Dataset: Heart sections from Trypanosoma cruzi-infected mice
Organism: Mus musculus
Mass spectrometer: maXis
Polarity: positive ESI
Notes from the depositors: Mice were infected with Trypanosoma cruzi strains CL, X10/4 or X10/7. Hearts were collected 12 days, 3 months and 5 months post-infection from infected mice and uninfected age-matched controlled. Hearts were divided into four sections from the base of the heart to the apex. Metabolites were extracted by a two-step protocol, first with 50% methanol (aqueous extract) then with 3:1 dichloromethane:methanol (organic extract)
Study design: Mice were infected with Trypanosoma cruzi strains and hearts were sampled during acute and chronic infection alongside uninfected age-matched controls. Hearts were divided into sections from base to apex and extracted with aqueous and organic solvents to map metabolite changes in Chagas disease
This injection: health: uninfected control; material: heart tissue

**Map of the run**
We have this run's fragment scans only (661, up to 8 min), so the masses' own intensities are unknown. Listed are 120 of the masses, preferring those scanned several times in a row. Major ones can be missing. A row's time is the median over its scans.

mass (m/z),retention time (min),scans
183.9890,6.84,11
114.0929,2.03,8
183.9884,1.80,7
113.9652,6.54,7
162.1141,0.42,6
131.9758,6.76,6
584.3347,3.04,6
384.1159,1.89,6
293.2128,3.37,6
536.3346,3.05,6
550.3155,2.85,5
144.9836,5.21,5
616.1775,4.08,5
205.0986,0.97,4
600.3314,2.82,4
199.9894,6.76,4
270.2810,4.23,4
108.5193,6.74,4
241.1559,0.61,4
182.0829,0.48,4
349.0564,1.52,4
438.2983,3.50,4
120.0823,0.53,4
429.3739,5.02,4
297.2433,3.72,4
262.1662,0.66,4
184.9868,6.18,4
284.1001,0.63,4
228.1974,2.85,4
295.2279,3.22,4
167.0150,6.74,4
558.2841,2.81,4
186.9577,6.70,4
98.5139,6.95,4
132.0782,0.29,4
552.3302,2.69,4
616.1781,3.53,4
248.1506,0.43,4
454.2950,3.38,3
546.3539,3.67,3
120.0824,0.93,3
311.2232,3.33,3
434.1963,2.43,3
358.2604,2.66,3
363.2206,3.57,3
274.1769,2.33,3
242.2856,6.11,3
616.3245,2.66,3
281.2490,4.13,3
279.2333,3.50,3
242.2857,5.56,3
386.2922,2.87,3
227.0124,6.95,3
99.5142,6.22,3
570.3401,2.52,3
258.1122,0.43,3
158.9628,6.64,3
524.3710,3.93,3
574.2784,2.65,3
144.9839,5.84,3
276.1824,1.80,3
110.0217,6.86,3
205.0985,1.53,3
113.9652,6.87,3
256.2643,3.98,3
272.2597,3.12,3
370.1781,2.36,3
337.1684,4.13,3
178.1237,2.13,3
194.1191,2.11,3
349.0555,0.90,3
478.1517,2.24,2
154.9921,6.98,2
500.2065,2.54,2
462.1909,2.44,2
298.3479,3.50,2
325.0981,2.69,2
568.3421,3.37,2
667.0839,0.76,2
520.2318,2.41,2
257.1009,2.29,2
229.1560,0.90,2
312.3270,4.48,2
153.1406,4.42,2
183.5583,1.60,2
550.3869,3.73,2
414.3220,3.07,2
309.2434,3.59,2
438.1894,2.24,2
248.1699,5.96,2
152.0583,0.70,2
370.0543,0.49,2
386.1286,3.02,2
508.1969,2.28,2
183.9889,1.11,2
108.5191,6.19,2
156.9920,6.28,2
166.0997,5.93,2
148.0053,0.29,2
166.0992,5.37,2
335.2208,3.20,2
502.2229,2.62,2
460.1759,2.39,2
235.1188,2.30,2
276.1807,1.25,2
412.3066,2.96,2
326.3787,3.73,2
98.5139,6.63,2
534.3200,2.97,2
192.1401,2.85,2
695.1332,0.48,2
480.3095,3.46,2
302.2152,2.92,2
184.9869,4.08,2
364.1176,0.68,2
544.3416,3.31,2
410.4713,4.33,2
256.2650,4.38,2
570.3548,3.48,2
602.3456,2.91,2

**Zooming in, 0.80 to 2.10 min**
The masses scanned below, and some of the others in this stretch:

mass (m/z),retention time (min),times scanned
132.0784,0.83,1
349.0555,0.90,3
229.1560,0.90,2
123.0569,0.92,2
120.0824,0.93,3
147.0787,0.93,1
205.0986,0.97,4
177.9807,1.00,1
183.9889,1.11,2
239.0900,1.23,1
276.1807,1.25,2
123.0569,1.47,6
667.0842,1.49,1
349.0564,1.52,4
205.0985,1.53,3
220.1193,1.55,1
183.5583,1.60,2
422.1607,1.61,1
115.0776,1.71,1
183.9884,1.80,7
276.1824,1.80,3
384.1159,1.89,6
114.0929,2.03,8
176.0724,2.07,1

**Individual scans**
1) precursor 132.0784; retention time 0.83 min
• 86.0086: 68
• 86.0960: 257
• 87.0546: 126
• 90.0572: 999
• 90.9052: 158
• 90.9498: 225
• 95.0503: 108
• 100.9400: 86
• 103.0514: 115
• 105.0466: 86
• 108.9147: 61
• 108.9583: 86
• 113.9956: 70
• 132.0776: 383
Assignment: Likely Creatine, CN(CC(=O)O)C(=N)N (C4H9N3O2, [M+H]+). Likely class: Carboxylic acids and derivatives.
Candidates for C4H9N3O2 [M+H]+, with the chance of each: Creatine, CN(CC(=O)O)C(=N)N 81%; 2-carbamimidamidopropanoic acid, CC(NC(=N)N)C(=O)O 3%; something else 16%
Peak formulas, by exact mass: 87.0546 = C3H7N2O+ (loss of CH3NO); 90.0572 = C3H8NO2+ (loss of CH2N2); 103.0514 = C3H7N2O2+ (loss of CH3N); 132.0776 = C4H10N3O2+ (precursor)

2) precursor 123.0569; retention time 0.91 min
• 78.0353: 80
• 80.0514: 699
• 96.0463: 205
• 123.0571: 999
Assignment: [M+H]+ of C6H6N2O: Nicotinamide, NC(=O)c1cccnc1. Likely class: Pyridines and derivatives.
Candidates for C6H6N2O [M+H]+, with the chance of each: Nicotinamide, NC(=O)c1cccnc1 90%; something else 10%
Peak formulas, by exact mass: 78.0353 = C5H4N+ (loss of CH3NO); 80.0514 = C5H6N+ (loss of HNCO); 96.0463 = C5H6NO+ (loss of HCN); 123.0571 = C6H7N2O+ (precursor)

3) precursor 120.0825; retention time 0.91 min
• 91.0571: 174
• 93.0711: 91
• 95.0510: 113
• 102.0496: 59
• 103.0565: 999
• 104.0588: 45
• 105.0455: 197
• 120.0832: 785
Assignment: Composition C8H10N+; not identified further. A better scan would help confirm this.
Peak formulas, by exact mass: 93.0711 = C7H9+ (loss of HCN); 103.0565 = C8H7+ (loss of NH3); 120.0832 = C8H10N+ (precursor)

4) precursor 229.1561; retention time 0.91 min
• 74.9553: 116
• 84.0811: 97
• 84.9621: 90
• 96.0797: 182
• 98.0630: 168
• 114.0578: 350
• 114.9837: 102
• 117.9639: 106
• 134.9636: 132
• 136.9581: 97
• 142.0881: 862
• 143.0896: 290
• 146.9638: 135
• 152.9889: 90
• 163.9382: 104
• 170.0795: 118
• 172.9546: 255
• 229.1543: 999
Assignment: Composition C11H21N2O3+; not identified further. A better scan would help confirm this.

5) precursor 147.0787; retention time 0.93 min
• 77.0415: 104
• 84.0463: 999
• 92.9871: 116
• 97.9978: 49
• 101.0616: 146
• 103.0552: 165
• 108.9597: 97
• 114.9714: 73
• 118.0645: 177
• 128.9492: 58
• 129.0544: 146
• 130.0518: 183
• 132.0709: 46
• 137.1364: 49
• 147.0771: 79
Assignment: C5H11N2O3+; most likely C5H10N2O3 as [M+H]+. No structure assigned. A better scan would help confirm this.
Candidates for C5H10N2O3 [M+H]+, with the chance of each: Glutamine, NC(=O)CCC(N)C(=O)O 18%; something else 82%
Peak formulas, by exact mass: 84.0463 = C4H6NO+ (loss of CH5NO2); 130.0518 = C5H8NO3+ (loss of NH3); 147.0771 = C5H11N2O3+ (precursor)

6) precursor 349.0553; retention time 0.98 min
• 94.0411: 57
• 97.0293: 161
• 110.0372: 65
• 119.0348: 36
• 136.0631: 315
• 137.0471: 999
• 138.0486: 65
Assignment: Tentatively Inosine-5'-monophosphate, O=c1nc[nH]c2c1ncn2C1OC(COP(=O)(O)O)C(O)C1O (C10H13N4O8P, [M+H]+). Likely class: Purine nucleotides.
Candidates for C10H13N4O8P [M+H]+, with the chance of each: Inosine-5'-monophosphate, O=c1nc[nH]c2c1ncn2C1OC(COP(=O)(O)O)C(O)C1O 65%; something else 35%
Peak formulas, by exact mass: 97.0293 = C5H5O2+

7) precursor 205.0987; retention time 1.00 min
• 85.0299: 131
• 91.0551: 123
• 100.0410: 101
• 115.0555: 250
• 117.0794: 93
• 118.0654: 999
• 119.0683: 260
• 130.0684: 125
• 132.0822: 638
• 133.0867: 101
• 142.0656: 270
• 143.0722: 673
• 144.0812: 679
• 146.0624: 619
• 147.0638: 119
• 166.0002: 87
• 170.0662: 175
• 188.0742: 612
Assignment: Tentatively Tryptophan, NC(Cc1c[nH]c2ccccc12)C(=O)O (C11H12N2O2, [M+H]+). Likely class: Indoles and derivatives.
Candidates for C11H12N2O2 [M+H]+, with the chance of each: Tryptophan, NC(Cc1c[nH]c2ccccc12)C(=O)O 68%; something else 32%
Peak formulas, by exact mass: 85.0299 = C4H5O2+ (loss of C7H8N2); 91.0551 = C7H7+ (loss of C4H6N2O2); 100.0410 = C4H6NO2+ (loss of C7H7N); 115.0555 = C9H7+ (loss of C2H6N2O2); 118.0654 = C8H8N+ (loss of C3H5NO2); 132.0822 = C9H10N+ (loss of C2H3NO2); 142.0656 = C10H8N+ (loss of CH5NO2); 144.0812 = C10H10N+ (loss of CH3NO2); 146.0624 = C9H8NO+ (loss of C2H5NO); 188.0742 = C11H10NO2+ (loss of NH3)

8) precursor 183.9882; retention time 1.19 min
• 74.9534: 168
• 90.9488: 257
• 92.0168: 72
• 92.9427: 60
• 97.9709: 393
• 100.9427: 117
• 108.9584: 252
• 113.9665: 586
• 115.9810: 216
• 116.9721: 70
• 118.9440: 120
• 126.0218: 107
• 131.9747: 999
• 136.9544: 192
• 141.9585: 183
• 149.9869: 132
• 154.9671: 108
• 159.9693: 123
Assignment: Reads as inorganic or metal-containing ion.

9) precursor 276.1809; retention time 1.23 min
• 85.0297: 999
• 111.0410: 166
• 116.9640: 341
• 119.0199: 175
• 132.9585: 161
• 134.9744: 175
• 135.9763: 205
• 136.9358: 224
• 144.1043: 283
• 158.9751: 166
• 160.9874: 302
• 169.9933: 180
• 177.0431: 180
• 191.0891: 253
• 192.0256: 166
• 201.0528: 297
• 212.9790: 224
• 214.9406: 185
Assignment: [M+H]+ of CAR 6:0;O, C13H25NO5 (rule-based lipid annotation).
Peak formulas, by exact mass: 85.0297 = C4H5O2+ (loss of C9H21NO3); 144.1043 = C7H14NO2+ (loss of C6H12O3)

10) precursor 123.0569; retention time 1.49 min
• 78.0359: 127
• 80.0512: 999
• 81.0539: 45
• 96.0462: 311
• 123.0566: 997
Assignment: Likely Nicotinamide, NC(=O)c1cccnc1 (C6H6N2O, [M+H]+). Likely class: Pyridines and derivatives. A better scan would help confirm this.
Candidates for C6H6N2O [M+H]+, with the chance of each: Nicotinamide, NC(=O)c1cccnc1 76%; something else 24%
Peak formulas, by exact mass: 78.0359 = C5H4N+ (loss of CH3NO); 80.0512 = C5H6N+ (loss of HNCO); 96.0462 = C5H6NO+ (loss of HCN); 123.0566 = C6H7N2O+ (precursor)

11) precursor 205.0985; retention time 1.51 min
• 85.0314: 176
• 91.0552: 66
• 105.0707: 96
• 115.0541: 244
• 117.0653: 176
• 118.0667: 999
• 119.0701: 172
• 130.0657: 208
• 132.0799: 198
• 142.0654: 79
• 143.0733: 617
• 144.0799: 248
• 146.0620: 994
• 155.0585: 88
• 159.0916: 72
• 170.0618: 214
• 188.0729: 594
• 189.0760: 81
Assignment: C11H12N2O2, [M+H]+: Tryptophan or an isomer (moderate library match). NC(Cc1c[nH]c2ccccc12)C(=O)O. Class: Indoles and derivatives.
Peak formulas, by exact mass: 91.0552 = C7H7+ (loss of C4H6N2O2); 115.0541 = C9H7+ (loss of C2H6N2O2); 117.0653 = C4H9N2O2+ (loss of C7H4); 118.0667 = C8H8N+ (loss of C3H5NO2); 130.0657 = C9H8N+ (loss of C2H5NO2); 142.0654 = C10H8N+ (loss of CH5NO2); 146.0620 = C9H8NO+ (loss of C2H5NO); 159.0916 = C10H11N2+ (loss of CH2O2); 170.0618 = C11H8NO+ (loss of H2O + NH3); 188.0729 = C11H10NO2+ (loss of NH3)

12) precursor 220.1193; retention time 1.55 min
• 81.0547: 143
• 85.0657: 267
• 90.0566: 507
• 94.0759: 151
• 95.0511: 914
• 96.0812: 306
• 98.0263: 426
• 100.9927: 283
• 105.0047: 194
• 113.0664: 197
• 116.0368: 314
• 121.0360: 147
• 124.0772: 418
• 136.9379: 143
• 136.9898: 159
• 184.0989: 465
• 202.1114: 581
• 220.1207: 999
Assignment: Tentatively pantothenic acid, CC(C)(CO)C(O)C(=O)NCCC(=O)O (C9H17NO5, [M+H]+).
Candidates for C9H17NO5 [M+H]+, with the chance of each: pantothenic acid, CC(C)(CO)C(O)C(=O)NCCC(=O)O 56%; something else 44%
Peak formulas, by exact mass: 85.0657 = C5H9O+ (loss of C4H9NO4); 90.0566 = C3H8NO2+ (loss of C6H10O3); 95.0511 = C6H7O+; 96.0812 = C6H10N+ (loss of C3H8O5); 98.0263 = C4H4NO2+; 116.0368 = C4H6NO3+ (loss of C5H12O2); 124.0772 = C7H10NO+; 184.0989 = C9H14NO3+ (loss of 2 H2O); 202.1114 = C9H16NO4+ (loss of H2O); 220.1207 = C9H18NO5+ (precursor)

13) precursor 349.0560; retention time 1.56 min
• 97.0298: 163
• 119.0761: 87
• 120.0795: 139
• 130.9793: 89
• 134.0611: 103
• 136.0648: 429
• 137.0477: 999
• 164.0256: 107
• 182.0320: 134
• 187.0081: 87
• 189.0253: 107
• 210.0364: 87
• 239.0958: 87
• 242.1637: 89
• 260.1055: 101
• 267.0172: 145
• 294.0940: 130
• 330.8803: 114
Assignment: Tentatively Inosine-5'-monophosphate, O=c1nc[nH]c2c1ncn2C1OC(COP(=O)(O)O)C(O)C1O or a related isomer (C10H13N4O8P, [M+H]+).
Candidates for C10H13N4O8P [M+H]+, with the chance of each: Inosine-5'-monophosphate, O=c1nc[nH]c2c1ncn2C1OC(COP(=O)(O)O)C(O)C1O 36%; O=P(O)(O)OCC1OC(n2cnc3nc(O)ncc32)C(O)C1O 11%; inosine 3'-monophosphate, O=P(O)(O)OC1C(CO)OC(n2cnc3c(O)ncnc32)C1O 6%; Inosine 2'-phosphate, O=c1nc[nH]c2c1ncn2C1OC(CO)C(O)C1OP(=O)(O)O 4%; something else 43%
Peak formulas, by exact mass: 97.0298 = C5H5O2+; 134.0611 = C8H8NO+

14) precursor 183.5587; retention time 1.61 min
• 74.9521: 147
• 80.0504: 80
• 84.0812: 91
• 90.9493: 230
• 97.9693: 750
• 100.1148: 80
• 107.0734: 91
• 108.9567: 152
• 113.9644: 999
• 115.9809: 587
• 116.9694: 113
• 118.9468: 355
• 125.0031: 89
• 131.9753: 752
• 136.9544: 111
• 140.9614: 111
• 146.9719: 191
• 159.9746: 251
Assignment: Unknown.

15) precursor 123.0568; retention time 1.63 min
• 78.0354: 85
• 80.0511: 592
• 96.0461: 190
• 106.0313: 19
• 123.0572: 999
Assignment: Tentatively Nicotinamide, NC(=O)c1cccnc1 (C6H6N2O, [M+H]+). A better scan would help confirm this.
Candidates for C6H6N2O [M+H]+, with the chance of each: Nicotinamide, NC(=O)c1cccnc1 67%; something else 33%
Peak formulas, by exact mass: 78.0354 = C5H4N+ (loss of CH3NO); 80.0511 = C5H6N+ (loss of HNCO); 96.0461 = C5H6NO+ (loss of HCN); 123.0572 = C6H7N2O+ (precursor)

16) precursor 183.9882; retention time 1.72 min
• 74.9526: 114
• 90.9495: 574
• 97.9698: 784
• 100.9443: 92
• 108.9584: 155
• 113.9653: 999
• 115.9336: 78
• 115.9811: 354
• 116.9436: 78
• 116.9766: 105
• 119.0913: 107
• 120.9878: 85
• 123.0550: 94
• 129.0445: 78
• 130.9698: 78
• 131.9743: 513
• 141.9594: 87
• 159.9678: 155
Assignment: Reads as inorganic or metal-containing ion.

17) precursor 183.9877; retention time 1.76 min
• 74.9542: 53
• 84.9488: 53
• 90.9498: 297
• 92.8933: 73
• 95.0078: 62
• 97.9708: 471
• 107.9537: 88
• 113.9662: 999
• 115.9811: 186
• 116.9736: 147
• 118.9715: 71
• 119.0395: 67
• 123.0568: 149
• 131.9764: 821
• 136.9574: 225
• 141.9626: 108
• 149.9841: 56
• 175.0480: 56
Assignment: Reads as inorganic or metal-containing ion.

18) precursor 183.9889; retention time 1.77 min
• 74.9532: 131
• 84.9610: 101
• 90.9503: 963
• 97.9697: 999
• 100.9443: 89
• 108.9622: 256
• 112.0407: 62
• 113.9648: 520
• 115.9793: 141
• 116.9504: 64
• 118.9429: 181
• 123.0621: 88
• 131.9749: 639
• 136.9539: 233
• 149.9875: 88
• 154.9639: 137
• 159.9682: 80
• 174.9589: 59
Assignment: Reads as inorganic or metal-containing ion.

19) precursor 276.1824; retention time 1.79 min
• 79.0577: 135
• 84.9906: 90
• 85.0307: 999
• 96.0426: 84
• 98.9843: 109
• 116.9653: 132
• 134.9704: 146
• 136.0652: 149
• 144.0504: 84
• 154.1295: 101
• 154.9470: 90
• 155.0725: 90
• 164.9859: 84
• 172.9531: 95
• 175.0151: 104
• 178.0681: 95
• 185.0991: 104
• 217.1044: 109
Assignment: Ion formula probably C13H26NO5+. A better scan would help confirm this.

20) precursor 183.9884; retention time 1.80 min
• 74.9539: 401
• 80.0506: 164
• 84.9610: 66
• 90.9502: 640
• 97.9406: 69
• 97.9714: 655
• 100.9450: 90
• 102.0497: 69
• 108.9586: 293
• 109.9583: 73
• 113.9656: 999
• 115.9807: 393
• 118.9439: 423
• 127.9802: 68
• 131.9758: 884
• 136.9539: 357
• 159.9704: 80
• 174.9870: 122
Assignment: Reads as inorganic or metal-containing ion.

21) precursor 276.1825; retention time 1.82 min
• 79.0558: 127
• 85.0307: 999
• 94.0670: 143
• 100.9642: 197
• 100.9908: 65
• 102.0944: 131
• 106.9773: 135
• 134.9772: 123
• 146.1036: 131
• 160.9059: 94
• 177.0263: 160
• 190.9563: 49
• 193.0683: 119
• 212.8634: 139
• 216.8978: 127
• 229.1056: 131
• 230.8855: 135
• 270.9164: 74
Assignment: Ion formula probably C13H26NO5+. A better scan would help confirm this.

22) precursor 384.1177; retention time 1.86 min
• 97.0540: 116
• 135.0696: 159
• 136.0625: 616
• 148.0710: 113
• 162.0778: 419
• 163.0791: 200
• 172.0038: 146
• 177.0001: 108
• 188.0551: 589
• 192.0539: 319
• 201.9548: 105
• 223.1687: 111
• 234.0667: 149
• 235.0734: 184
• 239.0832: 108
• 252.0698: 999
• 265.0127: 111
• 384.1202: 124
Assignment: Likely S-N6-succinyladenosine, O=C(O)CC(Nc1ncnc2c1ncn2C1OC(CO)C(O)C1O)C(=O)O (C14H17N5O8, [M+H]+).
Candidates for C14H17N5O8 [M+H]+, with the chance of each: S-N6-succinyladenosine, O=C(O)CC(Nc1ncnc2c1ncn2C1OC(CO)C(O)C1O)C(=O)O 87%; something else 13%
Peak formulas, by exact mass: 234.0667 = C9H8N5O3+ (loss of C5H10O5); 235.0734 = C11H11N2O4+ (loss of C3H7N3O4); 384.1202 = C14H18N5O8+ (precursor)

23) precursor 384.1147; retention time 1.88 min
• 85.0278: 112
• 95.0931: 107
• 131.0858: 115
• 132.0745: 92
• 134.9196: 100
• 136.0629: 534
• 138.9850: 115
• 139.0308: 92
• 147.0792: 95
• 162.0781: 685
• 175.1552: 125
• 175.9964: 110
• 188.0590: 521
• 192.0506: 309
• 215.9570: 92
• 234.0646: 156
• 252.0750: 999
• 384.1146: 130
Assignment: Likely S-N6-succinyladenosine, O=C(O)CC(Nc1ncnc2c1ncn2C1OC(CO)C(O)C1O)C(=O)O (C14H17N5O8, [M+H]+).
Candidates for C14H17N5O8 [M+H]+, with the chance of each: S-N6-succinyladenosine, O=C(O)CC(Nc1ncnc2c1ncn2C1OC(CO)C(O)C1O)C(=O)O 87%; something else 13%
Peak formulas, by exact mass: 131.0858 = C10H11+; 147.0792 = C5H11N2O3+; 175.9964 = C3H2N3O6+; 252.0750 = C9H10N5O4+ (*n1cnc2c(NC(CC(=O)O)C(=O)O)ncnc21); 384.1146 = C14H18N5O8+ (precursor)

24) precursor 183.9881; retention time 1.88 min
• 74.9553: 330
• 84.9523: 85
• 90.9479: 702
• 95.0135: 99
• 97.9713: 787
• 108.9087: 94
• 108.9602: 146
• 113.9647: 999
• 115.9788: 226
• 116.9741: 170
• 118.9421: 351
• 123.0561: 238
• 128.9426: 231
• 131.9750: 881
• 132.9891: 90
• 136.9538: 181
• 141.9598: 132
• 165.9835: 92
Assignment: Reads as inorganic or metal-containing ion.

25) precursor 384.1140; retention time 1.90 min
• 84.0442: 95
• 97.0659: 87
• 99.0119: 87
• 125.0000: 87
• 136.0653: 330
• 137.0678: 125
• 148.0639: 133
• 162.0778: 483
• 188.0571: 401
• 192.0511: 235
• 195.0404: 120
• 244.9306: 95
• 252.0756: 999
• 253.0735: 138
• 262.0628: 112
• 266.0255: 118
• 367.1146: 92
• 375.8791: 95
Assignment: Likely S-N6-succinyladenosine, O=C(O)CC(Nc1ncnc2c1ncn2C1OC(CO)C(O)C1O)C(=O)O (C14H17N5O8, [M+H]+). Likely class: Purine nucleosides.
Candidates for C14H17N5O8 [M+H]+, with the chance of each: S-N6-succinyladenosine, O=C(O)CC(Nc1ncnc2c1ncn2C1OC(CO)C(O)C1O)C(=O)O 76%; something else 24%
Peak formulas, by exact mass: 84.0442 = C4H6NO+; 97.0659 = C6H9O+; 125.0000 = C4HN2O3+; 148.0639 = C6H6N5+; 192.0511 = C6H10NO6+ (loss of C8H8N4O2); 252.0756 = C9H10N5O4+ (*n1cnc2c(NC(CC(=O)O)C(=O)O)ncnc21); 262.0628 = C10H8N5O4+ (loss of C4H10O4)

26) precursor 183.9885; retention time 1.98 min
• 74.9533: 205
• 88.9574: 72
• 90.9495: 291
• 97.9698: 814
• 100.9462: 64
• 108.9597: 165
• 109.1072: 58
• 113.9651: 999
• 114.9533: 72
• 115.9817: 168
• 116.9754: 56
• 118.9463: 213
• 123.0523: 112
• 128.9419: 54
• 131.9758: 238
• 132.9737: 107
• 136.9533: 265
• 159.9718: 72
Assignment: Reads as inorganic or metal-containing ion.

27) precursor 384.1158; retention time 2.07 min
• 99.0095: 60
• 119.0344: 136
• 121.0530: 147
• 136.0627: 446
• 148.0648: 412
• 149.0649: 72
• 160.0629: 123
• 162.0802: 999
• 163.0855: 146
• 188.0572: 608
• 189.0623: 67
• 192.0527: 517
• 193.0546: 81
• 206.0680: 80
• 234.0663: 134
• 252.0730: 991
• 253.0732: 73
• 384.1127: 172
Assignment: Level 3: C14H17N5O8 | [M+H]+ | S-N6-succinyladenosine or isomer | O=C(O)CC(Nc1ncnc2c1ncn2C1OC(CO)C(O)C1O)C(=O)O. Class: Purine nucleosides.
Peak formulas, by exact mass: 119.0344 = C4H7O4+; 121.0530 = C5H5N4+; 162.0802 = C7H8N5+; 234.0663 = C9H8N5O3+ (loss of C5H10O5)

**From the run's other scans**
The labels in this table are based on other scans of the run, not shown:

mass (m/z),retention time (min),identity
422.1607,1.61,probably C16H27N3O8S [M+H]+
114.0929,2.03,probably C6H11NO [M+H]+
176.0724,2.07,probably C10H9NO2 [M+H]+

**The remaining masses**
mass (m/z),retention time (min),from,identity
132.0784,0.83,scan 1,"likely Creatine, C4H9N3O2 [M+H]+"
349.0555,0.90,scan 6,"tentatively Inosine-5'-monophosphate, C10H13N4O8P [M+H]+"
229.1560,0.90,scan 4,probably C11H21N2O3+
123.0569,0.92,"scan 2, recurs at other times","Nicotinamide, C6H6N2O [M+H]+ (perhaps background, or a peak's tail)"
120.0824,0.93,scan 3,probably C8H10N+
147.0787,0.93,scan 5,probably C5H10N2O3 [M+H]+
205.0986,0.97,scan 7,"tentatively Tryptophan, C11H12N2O2 [M+H]+"
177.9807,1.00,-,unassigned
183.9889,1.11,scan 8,probably an inorganic or metal-containing ion
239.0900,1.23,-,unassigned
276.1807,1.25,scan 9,"CAR 6:0;O, C13H25NO5 [M+H]+"
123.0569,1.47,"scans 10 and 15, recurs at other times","likely Nicotinamide, C6H6N2O [M+H]+ (perhaps background, or a peak's tail)"
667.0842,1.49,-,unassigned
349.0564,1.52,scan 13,"tentatively Inosine-5'-monophosphate or an isomer, C10H13N4O8P [M+H]+"
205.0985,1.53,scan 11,"tentatively Tryptophan or an isomer, C11H12N2O2 [M+H]+"
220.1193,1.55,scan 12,"tentatively pantothenic acid, C9H17NO5 [M+H]+"
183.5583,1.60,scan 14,unassigned
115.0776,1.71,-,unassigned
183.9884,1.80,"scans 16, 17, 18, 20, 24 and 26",probably an inorganic or metal-containing ion
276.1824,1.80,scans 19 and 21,tentatively C13H26NO5+
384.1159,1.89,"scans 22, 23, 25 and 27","likely S-N6-succinyladenosine, C14H17N5O8 [M+H]+"